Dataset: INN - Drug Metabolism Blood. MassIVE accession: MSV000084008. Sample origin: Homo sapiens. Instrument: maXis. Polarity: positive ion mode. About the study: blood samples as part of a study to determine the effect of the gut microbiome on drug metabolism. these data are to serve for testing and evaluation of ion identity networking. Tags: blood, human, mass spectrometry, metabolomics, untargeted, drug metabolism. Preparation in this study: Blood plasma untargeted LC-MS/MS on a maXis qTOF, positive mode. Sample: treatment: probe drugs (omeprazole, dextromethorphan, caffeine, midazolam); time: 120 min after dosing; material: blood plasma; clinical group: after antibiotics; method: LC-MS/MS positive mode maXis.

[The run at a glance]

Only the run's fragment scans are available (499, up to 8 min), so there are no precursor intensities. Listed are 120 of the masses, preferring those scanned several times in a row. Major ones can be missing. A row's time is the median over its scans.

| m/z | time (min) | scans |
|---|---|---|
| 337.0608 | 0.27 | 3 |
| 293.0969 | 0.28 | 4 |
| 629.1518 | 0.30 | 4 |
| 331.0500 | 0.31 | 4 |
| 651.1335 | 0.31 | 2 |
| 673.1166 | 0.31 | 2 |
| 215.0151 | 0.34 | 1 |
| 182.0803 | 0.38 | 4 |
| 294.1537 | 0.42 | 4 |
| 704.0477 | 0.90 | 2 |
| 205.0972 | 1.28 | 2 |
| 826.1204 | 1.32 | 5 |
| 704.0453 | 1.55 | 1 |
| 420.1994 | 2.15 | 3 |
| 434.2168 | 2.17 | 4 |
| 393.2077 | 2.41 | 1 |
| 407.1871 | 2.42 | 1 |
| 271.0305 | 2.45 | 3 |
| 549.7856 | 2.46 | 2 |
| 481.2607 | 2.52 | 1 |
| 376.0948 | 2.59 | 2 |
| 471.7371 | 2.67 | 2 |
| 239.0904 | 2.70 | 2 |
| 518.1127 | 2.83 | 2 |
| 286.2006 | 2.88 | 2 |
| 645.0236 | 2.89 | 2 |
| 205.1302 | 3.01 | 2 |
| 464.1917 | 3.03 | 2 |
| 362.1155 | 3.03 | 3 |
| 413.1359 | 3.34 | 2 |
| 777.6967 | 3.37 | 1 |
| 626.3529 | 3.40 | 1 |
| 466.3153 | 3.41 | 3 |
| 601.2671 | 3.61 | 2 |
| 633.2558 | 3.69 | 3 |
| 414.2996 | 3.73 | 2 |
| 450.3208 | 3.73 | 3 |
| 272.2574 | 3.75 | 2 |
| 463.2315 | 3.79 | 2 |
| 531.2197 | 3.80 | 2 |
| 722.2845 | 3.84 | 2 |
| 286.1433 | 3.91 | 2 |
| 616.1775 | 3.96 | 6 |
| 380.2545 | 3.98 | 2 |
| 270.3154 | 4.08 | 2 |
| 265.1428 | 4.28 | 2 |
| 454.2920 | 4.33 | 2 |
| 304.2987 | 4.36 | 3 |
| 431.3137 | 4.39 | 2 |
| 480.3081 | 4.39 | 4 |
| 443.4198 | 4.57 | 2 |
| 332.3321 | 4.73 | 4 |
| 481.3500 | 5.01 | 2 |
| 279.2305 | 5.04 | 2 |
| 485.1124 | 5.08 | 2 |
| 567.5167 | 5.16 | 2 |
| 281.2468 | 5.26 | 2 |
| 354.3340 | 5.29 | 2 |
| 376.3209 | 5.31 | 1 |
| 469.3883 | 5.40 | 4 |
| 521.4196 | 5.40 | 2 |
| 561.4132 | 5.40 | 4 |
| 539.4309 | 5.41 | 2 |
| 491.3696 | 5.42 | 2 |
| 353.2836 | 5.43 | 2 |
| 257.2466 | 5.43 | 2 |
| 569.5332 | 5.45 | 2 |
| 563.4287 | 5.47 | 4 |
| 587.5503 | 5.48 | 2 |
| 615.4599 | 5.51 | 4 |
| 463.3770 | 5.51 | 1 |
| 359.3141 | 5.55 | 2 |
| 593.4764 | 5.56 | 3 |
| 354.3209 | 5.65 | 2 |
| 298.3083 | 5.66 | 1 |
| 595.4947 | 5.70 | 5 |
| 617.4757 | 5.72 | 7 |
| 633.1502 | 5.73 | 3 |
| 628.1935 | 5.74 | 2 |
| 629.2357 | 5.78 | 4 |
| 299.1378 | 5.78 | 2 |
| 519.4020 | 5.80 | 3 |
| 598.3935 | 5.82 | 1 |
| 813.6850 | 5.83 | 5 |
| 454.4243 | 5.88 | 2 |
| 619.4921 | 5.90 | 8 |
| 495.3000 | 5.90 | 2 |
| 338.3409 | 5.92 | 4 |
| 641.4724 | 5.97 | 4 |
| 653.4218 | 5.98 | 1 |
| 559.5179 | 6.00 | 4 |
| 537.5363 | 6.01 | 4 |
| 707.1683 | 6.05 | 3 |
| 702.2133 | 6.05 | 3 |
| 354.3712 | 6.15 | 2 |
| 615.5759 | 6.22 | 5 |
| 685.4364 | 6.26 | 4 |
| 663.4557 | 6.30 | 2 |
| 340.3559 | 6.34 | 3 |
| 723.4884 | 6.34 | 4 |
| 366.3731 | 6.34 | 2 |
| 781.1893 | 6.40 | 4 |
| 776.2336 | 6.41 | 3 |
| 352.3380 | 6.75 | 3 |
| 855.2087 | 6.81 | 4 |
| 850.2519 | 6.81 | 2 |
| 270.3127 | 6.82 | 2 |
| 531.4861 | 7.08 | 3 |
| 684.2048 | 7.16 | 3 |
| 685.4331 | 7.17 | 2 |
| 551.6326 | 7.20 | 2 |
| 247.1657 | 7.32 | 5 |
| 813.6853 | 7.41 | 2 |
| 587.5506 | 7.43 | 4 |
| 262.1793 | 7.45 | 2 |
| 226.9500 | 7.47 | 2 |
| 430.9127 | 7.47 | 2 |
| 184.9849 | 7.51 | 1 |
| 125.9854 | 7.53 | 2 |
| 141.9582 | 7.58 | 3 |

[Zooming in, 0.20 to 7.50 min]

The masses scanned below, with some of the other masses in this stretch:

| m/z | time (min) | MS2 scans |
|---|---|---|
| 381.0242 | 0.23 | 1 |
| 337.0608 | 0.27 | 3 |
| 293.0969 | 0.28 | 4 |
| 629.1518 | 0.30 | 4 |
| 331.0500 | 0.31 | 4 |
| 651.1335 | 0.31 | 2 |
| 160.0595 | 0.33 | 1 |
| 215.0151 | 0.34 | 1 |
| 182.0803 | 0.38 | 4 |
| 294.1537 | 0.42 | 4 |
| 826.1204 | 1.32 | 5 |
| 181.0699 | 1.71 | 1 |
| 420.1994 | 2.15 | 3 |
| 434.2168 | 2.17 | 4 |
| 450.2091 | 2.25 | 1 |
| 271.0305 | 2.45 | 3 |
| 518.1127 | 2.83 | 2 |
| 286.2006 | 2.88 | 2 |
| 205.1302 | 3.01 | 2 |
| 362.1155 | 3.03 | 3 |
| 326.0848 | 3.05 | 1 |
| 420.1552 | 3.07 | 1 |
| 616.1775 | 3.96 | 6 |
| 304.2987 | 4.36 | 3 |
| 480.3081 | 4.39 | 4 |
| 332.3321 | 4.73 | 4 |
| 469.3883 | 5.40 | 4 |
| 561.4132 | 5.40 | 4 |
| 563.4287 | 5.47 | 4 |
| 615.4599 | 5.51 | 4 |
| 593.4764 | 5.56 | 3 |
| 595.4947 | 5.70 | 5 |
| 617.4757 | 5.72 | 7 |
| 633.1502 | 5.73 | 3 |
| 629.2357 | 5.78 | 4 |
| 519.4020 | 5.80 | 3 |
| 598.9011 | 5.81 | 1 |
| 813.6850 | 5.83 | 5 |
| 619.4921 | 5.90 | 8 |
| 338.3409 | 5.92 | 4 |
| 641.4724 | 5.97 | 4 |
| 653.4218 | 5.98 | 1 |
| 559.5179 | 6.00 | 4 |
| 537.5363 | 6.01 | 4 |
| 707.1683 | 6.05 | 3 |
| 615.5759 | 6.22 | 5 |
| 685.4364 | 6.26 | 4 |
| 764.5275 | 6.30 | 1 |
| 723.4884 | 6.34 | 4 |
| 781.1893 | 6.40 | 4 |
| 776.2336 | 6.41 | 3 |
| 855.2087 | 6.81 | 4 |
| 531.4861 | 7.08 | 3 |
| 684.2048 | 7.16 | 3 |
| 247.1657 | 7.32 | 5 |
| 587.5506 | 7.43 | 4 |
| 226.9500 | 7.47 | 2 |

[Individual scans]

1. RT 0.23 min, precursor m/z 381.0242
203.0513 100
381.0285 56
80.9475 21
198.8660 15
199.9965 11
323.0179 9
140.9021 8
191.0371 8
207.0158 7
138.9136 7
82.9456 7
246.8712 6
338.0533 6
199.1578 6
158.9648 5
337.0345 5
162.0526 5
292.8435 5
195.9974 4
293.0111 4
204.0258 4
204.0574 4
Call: Tentative composition C14H14N4O3PS2+.

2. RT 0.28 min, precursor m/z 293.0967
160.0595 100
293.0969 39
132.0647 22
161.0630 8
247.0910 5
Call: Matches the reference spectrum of EDTA. Formula C10H16N2O8, ion [M+H]+, structure O=C(O)CN(CCN(CC(=O)O)CC(=O)O)CC(=O)O. Belongs to Organic acids and derivatives / Carboxylic acids and derivatives.
Peak assignments:
m/z 132.0647 C5H10NO3+
m/z 160.0595 C6H10NO4+
m/z 247.0910 C9H15N2O6+ (loss of CH2O2)
m/z 293.0969 precursor

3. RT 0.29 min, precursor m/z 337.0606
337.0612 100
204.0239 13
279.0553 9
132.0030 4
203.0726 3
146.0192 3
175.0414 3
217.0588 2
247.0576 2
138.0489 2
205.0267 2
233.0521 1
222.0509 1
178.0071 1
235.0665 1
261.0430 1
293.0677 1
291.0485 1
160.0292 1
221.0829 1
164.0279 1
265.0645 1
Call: Elutes with scan 2, and the two masses fit one molecule, C10H16N2O8, as [M+H]+ there and [M+2Na-H]+ here. From this scan alone: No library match. Tentative formulas, best first: C13H13N4O5S+, score 0.20.

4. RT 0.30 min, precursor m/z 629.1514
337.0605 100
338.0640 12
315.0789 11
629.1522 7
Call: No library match. Tentative formulas, best first: C30H29O15+, score 0.34.

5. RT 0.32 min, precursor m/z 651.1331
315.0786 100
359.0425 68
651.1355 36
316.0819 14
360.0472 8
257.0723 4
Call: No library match. Tentative formulas, best first: C25H32O18P+, score 0.20.

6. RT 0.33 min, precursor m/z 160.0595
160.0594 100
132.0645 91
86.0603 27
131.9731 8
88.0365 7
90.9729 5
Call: Likely formula C6H9NO4 ([M+H]+, ion C6H10NO4+). Confidence 0.75. Likely class: Carboxylic acids and derivatives.
Peak assignments:
m/z 86.0603 C4H8NO+ (loss of C2H2O3)
m/z 132.0645 C5H10NO3+ (loss of CO)
m/z 160.0594 precursor
Chance of each structure:
2-methyl-3-oxomorpholine-2-carboxylic acid, CC1(C(=O)O)OCCNC1=O as [M+H]+: 0.12
N-(2-hydroxyethyl)iminodiacetic acid, O=C(O)CN(CCO)CC(=O)O as [M+H-H2O]+: 0.06
4-formylmorpholine-2-carboxylic acid, O=CN1CCOC(C(=O)O)C1 as [M+H]+: 0.05
methyl 3-formyloxy-2-methyliminopropanoate, CN=C(COC=O)C(=O)OC as [M+H]+: 0.04
something else: 0.73

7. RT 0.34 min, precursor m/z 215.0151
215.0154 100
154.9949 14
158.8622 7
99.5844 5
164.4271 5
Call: Tentative composition C6H8NaO7+. This scan alone may not settle the call.

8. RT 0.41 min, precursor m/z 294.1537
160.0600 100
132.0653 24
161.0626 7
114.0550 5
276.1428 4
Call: Likely formula C12H23NO7 ([M+H]+, ion C12H24NO7+). Confidence 0.77. Likely class: Carboxylic acids and derivatives.
Peak assignments:
m/z 114.0550 C5H8NO2+
m/z 132.0653 C5H10NO3+
m/z 160.0600 C6H10NO4+
m/z 276.1428 C12H22NO6+ (loss of H2O)

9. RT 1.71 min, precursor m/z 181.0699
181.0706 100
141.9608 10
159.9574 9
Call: Tentative composition C7H9N4O2+. This scan alone may not settle the call.

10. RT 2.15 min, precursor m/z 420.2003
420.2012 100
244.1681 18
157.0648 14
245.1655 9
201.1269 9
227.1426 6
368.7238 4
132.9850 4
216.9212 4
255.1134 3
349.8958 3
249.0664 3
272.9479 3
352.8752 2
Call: Tentatively O=C(O)C1OC(Oc2ccc3c(c2)C24CCCCC2C(C3)NCC4)C(O)C(O)C1O or a related isomer (C22H29NO7, [M+H]+). This scan alone may not settle the call. Confidence 0.59.
Peak assignments:
m/z 157.0648 C11H9O+
m/z 201.1269 C14H17O+
m/z 227.1426 C16H19O+
m/z 244.1681 C16H22NO+
m/z 420.2012 precursor

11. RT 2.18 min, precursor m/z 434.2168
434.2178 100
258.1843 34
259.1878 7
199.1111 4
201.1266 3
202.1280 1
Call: Tentatively dextrorphan O-glucuronide, CN1CCC23CCCCC2C1Cc1ccc(OC2OC(C(=O)O)C(O)C(O)C2O)cc13 or a related isomer (C23H31NO7, [M+H]+). Confidence 0.68. Likely class: Morphinans.
Peak assignments:
m/z 199.1111 C14H15O+
m/z 201.1266 C14H17O+
m/z 258.1843 C17H24NO+
m/z 434.2178 precursor

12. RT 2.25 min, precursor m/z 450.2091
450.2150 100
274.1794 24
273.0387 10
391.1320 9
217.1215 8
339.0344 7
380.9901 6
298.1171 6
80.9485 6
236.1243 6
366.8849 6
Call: Tentative composition C23H32NO8+. This scan alone may not settle the call.

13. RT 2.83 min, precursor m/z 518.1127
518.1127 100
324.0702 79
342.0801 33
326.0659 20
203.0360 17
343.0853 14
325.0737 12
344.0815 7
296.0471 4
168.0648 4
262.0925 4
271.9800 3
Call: Tentatively 1-hydroxymidazolam beta-glucuronide, O=C(O)C1OC(OCc2ncc3n2-c2ccc(Cl)cc2C(c2ccccc2F)=NC3)C(O)C(O)C1O or a related isomer (C24H21ClFN3O7, [M+H]+). Confidence 0.65. Likely class: Benzodiazepines.
Peak assignments:
m/z 342.0801 C18H14ClFN3O+
m/z 518.1127 precursor

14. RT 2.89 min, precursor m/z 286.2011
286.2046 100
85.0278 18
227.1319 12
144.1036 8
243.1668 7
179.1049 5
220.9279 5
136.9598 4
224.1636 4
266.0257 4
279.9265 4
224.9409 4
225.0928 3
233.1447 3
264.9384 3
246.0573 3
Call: Tentative composition C15H28NO4+.

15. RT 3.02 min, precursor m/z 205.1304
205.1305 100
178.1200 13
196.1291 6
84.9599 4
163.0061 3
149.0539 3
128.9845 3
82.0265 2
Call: The ion is C10H18N2NaO+. This scan alone may not settle the call.

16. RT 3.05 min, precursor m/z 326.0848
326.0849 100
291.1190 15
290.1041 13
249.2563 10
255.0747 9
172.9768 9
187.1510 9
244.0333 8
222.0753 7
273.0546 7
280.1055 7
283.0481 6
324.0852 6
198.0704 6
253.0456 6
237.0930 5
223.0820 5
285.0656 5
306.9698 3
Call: Tentatively Midazolam, Cc1ncc2n1-c1ccc(Cl)cc1C(c1ccccc1F)=NC2 (C18H13ClFN3, [M+H]+).

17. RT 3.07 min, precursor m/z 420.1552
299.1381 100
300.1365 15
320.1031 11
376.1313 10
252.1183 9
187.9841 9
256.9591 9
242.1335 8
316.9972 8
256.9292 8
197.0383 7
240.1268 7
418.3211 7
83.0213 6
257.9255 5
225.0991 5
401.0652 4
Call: Tentative composition C20H26N3O5S+. This scan alone may not settle the call. Confidence 0.74.
Peak assignments:
m/z 242.1335 C11H20N3OS+
m/z 252.1183 C12H18N3OS+
m/z 299.1381 C17H19N2O3+
m/z 376.1313 C18H22N3O4S+ (loss of C2H4O)

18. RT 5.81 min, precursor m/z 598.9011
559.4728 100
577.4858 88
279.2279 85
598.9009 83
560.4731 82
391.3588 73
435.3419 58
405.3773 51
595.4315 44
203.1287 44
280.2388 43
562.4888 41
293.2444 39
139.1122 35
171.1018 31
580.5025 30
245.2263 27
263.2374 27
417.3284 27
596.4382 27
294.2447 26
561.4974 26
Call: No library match. Formula: undetermined.

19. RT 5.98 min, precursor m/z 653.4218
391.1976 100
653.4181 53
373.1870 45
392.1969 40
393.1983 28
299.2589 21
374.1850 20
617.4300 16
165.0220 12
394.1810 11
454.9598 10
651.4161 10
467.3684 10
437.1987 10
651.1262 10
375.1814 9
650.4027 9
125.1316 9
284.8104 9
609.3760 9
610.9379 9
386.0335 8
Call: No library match. Formula: undetermined. Fragments with one fitting formula: 125.1316 C9H17+.

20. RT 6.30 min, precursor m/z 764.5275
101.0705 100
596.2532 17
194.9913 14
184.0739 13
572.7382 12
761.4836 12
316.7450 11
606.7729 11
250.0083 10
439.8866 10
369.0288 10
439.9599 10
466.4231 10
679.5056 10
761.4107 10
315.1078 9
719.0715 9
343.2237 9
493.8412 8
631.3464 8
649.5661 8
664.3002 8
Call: Tentative composition C43H75NO8P+. This scan alone may not settle the call. Some main peaks are unassigned, so the spectrum may be mixed.

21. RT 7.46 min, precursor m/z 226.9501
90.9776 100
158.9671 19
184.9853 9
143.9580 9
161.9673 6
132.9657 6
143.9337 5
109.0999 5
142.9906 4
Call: Likely salt cluster ion. This scan alone may not settle the call. Confidence 0.95.

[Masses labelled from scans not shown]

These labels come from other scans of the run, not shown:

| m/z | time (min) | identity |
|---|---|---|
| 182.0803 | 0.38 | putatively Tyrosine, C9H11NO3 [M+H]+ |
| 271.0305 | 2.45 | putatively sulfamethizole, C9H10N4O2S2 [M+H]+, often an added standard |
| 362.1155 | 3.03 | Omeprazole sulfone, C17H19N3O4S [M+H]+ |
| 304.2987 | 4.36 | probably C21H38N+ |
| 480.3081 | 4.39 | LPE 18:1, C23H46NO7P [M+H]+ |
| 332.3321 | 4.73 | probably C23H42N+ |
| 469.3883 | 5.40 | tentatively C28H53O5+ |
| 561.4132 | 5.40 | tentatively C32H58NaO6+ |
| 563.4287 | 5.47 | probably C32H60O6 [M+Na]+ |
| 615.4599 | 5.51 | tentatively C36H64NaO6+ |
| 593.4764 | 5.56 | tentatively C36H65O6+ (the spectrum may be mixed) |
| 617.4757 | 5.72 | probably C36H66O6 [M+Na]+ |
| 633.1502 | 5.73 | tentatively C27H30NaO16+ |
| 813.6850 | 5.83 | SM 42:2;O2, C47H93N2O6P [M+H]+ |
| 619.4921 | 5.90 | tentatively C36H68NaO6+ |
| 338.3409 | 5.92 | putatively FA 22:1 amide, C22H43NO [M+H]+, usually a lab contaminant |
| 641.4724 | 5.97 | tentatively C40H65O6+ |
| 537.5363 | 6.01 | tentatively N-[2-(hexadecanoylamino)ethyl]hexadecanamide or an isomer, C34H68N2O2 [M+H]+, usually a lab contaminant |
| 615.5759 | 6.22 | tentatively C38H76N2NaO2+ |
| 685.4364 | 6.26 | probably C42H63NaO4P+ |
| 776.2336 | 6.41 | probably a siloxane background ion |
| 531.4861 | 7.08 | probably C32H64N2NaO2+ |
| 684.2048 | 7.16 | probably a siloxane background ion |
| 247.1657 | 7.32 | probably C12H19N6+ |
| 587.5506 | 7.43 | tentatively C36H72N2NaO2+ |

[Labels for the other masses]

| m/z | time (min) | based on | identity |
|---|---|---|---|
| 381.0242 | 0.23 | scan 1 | tentatively C14H14N4O3PS2+ |
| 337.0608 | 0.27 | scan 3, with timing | probably [M+2Na-H]+ of the molecule that gives 293.0969 (putatively EDTA), usually a lab contaminant |
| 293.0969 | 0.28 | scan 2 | putatively EDTA, C10H16N2O8 [M+H]+, usually a lab contaminant |
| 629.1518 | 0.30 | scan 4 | no label |
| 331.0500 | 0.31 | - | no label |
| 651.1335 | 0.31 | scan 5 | no label |
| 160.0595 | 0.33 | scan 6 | probably C6H9NO4 [M+H]+ |
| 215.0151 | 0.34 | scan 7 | tentatively C6H8NaO7+ |
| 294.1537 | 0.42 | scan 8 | probably C12H23NO7 [M+H]+ |
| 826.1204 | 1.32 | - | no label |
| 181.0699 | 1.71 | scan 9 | tentatively C7H9N4O2+ |
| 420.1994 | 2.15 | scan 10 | tentatively O=C(O)C1OC(Oc2ccc3c(c2)C24CCCCC2C(C3)NCC4)C(O)C(O)C1O or an isomer, C22H29NO7 [M+H]+ |
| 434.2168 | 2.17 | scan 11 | tentatively dextrorphan O-glucuronide or an isomer, C23H31NO7 [M+H]+ |
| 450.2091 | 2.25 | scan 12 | tentatively C23H32NO8+ |
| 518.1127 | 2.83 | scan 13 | tentatively 1-hydroxymidazolam beta-glucuronide or an isomer, C24H21ClFN3O7 [M+H]+ |
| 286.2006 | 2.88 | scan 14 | tentatively C15H28NO4+ |
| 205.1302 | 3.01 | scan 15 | probably C10H18N2NaO+ |
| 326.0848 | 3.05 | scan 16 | tentatively Midazolam, C18H13ClFN3 [M+H]+ |
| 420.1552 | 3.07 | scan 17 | tentatively C20H26N3O5S+ |
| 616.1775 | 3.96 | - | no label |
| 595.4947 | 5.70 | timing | probably [M+H]+ of the molecule that gives 617.4757 (C36H66O6) |
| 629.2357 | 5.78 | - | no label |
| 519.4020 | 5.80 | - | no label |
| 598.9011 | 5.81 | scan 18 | no label |
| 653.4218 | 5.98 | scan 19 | no label |
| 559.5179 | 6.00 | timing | probably [M+Na]+ of the molecule that gives 537.5363 (tentatively N-[2-(hexadecanoylamino)ethyl]hexadecanamide or an isomer), usually a lab contaminant |
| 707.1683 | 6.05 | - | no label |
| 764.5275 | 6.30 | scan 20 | tentatively C43H75NO8P+ (the spectrum may be mixed) |
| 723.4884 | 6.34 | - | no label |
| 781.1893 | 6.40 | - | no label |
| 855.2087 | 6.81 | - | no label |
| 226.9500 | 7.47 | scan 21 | probably a salt cluster ion |

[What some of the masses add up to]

- At 0.28 min, 2 masses probably come from one molecule, putatively EDTA (C10H16N2O8), usually a lab contaminant: 293.0969 [M+H]+ and 337.0608 [M+2Na-H]+.
- At 5.72 min, 2 masses probably come from one molecule, C36H66O6: 617.4757 [M+Na]+ and 595.4947 [M+H]+.
- At 6.01 min, 2 masses probably come from one molecule, tentatively N-[2-(hexadecanoylamino)ethyl]hexadecanamide or an isomer (C34H68N2O2), usually a lab contaminant: 537.5363 [M+H]+ and 559.5179 [M+Na]+.